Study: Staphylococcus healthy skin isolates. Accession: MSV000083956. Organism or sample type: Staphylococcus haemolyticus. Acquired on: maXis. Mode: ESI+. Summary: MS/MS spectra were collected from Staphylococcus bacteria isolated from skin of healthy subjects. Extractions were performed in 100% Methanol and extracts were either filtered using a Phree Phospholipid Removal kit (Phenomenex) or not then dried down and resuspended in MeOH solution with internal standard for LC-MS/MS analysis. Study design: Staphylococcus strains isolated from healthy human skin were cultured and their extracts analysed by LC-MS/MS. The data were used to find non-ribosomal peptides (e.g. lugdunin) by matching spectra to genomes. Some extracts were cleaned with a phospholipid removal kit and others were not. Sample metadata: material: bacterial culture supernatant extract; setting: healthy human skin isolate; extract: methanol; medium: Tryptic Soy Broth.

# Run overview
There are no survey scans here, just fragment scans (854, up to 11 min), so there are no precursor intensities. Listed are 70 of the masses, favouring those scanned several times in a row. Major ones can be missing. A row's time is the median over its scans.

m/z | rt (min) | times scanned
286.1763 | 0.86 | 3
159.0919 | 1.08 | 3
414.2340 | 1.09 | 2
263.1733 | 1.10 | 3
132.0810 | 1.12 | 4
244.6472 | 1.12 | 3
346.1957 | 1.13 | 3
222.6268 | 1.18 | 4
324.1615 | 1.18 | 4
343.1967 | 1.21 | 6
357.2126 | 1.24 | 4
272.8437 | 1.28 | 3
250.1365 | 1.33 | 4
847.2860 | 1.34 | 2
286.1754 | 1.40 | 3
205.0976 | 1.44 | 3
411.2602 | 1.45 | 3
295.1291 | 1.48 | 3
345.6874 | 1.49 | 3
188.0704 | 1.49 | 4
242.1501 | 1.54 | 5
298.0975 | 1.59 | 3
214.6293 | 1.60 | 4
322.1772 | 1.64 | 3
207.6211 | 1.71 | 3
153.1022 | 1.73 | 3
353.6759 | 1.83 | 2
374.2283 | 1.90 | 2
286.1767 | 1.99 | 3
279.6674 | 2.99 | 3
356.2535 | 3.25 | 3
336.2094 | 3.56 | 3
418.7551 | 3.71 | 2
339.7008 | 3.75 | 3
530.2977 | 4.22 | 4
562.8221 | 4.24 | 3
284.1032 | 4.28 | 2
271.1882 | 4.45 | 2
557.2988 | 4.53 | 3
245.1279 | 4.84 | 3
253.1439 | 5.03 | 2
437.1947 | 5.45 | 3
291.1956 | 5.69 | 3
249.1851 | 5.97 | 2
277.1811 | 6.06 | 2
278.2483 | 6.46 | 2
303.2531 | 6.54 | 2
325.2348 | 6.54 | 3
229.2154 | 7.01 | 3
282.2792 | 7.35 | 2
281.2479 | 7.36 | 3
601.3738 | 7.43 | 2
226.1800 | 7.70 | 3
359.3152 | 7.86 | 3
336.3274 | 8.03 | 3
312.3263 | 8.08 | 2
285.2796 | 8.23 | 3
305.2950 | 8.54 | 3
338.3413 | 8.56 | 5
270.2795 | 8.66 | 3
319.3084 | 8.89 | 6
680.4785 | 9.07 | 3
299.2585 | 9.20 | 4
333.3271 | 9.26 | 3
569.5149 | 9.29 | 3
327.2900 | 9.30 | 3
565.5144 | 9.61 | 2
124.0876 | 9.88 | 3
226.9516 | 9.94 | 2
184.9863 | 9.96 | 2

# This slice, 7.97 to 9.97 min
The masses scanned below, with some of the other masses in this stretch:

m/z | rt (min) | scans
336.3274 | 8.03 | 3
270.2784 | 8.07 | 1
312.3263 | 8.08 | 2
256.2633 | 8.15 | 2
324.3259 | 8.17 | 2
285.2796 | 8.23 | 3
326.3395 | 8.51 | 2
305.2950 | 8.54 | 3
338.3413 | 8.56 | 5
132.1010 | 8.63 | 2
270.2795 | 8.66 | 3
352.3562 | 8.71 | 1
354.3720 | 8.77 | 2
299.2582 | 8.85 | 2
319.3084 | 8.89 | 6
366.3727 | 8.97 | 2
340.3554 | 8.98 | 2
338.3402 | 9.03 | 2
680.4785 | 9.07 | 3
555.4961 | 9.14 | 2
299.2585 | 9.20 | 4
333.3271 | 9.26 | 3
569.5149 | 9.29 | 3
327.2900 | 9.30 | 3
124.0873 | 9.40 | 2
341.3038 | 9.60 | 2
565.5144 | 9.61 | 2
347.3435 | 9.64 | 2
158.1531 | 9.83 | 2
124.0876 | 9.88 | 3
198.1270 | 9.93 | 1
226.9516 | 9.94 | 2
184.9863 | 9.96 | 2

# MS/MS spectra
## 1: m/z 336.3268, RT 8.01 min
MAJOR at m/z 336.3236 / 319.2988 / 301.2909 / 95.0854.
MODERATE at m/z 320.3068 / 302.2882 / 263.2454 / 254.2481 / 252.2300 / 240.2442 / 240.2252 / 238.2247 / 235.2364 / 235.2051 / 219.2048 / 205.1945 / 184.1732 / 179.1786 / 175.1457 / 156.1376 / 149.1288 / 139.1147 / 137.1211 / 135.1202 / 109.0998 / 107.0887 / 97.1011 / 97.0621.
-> Ion formula probably C22H42NO+. Confidence 0.57.
Peak formulas, by exact mass: 95.0854 C7H11+; 97.1011 C7H13+; 109.0998 C8H13+; 156.1376 C9H18NO+; 179.1786 C13H23+; 205.1945 C15H25+; 235.2051 C16H27O+; 252.2300 C16H30NO+; 254.2481 C16H32NO+; 301.2909 C22H37+; 319.2988 C22H39O+; 336.3236 C22H42NO+ (precursor)

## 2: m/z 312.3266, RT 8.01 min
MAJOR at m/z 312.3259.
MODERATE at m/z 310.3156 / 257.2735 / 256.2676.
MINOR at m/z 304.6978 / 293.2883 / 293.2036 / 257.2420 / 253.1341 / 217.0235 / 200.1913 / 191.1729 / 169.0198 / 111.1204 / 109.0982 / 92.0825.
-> Ion formula probably C20H42NO+. A better scan would help confirm this.

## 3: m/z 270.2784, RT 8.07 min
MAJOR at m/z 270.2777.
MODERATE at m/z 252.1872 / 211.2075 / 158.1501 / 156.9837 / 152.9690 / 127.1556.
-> Ion formula C17H36NO+; adduct and structure open. A better scan would help confirm this.

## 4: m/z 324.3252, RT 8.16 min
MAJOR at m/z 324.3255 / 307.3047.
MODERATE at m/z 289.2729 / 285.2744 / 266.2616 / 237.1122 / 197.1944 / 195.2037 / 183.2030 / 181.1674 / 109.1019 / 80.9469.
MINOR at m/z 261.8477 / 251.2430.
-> Ion formula probably C21H42NO+. A better scan would help confirm this.

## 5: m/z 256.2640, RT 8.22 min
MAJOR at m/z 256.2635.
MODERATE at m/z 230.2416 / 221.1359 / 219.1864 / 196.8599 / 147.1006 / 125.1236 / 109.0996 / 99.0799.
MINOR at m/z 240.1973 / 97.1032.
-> Ion formula probably C16H34NO+.

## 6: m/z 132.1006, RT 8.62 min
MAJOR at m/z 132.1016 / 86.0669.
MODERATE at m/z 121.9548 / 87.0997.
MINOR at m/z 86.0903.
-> Ion formula probably C6H14NO2+.

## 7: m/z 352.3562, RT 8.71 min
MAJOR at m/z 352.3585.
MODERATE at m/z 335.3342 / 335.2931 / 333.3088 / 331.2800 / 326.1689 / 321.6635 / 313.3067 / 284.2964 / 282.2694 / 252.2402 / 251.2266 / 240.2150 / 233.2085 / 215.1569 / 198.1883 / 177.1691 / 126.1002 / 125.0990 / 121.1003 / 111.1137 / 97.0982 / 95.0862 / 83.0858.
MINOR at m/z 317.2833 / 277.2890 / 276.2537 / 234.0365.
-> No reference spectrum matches. Formula candidates: C23H46NO+, score 0.26. Mass differences fit C5H8 to 284.2964. By mass alone: 95.0862 C7H11+, 83.0858 C6H11+.

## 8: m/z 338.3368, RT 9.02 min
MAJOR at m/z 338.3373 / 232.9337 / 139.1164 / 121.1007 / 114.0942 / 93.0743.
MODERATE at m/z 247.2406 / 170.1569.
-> Ion formula probably C22H44NO+. A better scan would help confirm this.

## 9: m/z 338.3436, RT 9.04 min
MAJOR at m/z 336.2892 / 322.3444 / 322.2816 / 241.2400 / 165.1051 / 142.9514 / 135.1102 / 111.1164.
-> Ion formula probably C22H44NO+. A better scan would help confirm this.

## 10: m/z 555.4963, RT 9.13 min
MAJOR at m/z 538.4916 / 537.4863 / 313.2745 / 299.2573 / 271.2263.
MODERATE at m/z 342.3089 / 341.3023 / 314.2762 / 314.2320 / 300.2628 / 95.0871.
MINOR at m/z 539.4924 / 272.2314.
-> Ion C34H67O5+, likely [M+H]+ of C34H66O5; structure open. Confidence 0.99. Class: Glycerolipids.
Peak formulas, by exact mass: 95.0871 C7H11+; 271.2263 C16H31O3+; 299.2573 C18H35O3+; 313.2745 C19H37O3+; 341.3023 C21H41O3+; 537.4863 C34H65O4+

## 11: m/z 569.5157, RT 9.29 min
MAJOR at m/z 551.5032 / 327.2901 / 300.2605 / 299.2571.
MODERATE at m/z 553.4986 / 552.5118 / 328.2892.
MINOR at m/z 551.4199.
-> Ion formula probably C35H69O5+.
Peak formulas, by exact mass: 299.2571 C18H35O3+; 327.2901 C20H39O3+; 551.5032 C35H67O4+

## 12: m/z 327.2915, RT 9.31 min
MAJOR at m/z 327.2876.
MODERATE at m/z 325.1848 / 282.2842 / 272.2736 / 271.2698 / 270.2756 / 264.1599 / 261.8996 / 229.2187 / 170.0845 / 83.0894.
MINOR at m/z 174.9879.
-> Ion formula C20H39O3+; adduct and structure open. Possibly formed in the source.

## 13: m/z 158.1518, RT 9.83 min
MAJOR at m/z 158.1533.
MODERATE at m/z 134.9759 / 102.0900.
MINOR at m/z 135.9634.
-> Ion C9H20NO+, likely [M+H]+ of C9H19NO; structure open. A better scan would help confirm this. Confidence 0.77.
Peak formulas, by exact mass: 102.0900 C5H12NO+; 158.1533 C9H20NO+ (precursor)

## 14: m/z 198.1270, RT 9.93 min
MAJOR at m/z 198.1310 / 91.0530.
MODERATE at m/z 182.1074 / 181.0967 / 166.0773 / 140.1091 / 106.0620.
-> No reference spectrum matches. Formula candidates: C14H16N+, score 0.89. Top candidate: [M+H]+ of C14H15N.

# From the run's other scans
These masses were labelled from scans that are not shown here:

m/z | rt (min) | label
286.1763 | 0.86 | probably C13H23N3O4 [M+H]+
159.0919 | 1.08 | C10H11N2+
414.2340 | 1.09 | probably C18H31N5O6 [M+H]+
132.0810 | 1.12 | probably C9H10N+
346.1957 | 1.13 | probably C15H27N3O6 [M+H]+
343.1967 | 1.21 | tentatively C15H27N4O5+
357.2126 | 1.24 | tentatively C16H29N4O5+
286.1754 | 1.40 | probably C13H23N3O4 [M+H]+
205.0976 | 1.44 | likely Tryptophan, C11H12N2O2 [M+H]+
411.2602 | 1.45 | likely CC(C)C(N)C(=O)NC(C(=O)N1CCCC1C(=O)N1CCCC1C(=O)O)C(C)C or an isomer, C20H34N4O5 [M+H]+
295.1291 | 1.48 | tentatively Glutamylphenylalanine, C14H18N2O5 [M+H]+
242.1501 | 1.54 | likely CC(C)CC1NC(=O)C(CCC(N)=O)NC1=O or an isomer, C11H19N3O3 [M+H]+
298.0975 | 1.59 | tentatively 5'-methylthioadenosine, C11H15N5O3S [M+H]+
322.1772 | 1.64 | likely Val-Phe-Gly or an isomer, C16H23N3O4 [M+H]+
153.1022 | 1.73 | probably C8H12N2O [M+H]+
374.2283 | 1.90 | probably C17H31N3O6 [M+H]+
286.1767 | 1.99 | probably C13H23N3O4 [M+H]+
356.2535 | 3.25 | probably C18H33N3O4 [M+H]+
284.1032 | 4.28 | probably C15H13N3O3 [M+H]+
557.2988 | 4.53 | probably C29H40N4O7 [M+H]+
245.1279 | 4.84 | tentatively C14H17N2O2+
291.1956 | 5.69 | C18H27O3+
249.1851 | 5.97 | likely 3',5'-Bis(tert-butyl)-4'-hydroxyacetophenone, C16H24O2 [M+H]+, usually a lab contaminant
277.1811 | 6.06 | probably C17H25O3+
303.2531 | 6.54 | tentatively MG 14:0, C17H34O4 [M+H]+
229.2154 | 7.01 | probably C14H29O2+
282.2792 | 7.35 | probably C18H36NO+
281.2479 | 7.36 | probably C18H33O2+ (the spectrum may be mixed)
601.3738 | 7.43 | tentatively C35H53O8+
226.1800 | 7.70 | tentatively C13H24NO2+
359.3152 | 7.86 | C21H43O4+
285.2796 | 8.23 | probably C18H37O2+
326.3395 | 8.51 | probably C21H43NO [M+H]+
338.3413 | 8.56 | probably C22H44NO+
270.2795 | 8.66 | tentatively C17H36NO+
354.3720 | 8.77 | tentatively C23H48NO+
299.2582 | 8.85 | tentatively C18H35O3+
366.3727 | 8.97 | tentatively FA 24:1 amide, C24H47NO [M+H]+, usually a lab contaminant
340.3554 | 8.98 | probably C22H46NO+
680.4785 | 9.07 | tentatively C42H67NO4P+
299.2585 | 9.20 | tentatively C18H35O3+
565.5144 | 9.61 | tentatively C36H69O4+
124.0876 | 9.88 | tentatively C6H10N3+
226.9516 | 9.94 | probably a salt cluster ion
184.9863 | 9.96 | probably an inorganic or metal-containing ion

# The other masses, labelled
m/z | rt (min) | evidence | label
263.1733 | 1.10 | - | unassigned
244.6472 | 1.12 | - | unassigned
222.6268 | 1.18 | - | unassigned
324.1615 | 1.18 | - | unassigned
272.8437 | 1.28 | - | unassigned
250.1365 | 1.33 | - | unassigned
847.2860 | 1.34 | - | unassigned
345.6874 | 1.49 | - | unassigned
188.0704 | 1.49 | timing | probably [M+H-NH3]+ of the molecule that gives 205.0976 (likely Tryptophan)
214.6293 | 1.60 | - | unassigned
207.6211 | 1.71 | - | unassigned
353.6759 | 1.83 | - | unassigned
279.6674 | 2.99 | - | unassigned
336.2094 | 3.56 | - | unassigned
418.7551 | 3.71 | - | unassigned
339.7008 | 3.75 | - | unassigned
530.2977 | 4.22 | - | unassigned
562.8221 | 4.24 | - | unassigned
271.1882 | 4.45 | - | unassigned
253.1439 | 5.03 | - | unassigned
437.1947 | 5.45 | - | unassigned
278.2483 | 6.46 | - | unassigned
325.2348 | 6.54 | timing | probably [M+Na]+ of the molecule that gives 303.2531 (tentatively MG 14:0)
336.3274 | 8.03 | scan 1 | tentatively C22H42NO+
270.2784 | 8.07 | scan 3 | probably C17H36NO+
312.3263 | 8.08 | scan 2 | tentatively C20H42NO+
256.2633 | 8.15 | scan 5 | tentatively C16H34NO+
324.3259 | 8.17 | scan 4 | tentatively C21H42NO+
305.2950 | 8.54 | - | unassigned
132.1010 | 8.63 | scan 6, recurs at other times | tentatively C6H14NO2+ (perhaps background, or a peak's tail)
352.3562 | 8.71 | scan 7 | unassigned
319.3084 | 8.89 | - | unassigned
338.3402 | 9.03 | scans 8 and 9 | tentatively C22H44NO+
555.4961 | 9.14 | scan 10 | probably C34H66O5 [M+H]+
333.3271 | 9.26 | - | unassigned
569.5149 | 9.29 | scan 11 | tentatively C35H69O5+
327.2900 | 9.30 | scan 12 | probably C20H39O3+
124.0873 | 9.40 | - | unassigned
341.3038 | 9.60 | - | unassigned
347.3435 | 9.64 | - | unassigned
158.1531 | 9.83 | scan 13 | probably C9H19NO [M+H]+
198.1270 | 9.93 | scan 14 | unassigned

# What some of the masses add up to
- At 1.44 min, 2 masses probably come from one molecule, likely Tryptophan (C11H12N2O2): 205.0976 [M+H]+ and 188.0704 [M+H-NH3]+.
- At 6.54 min, 2 masses probably come from one molecule, tentatively MG 14:0 (C17H34O4): 303.2531 [M+H]+ and 325.2348 [M+Na]+.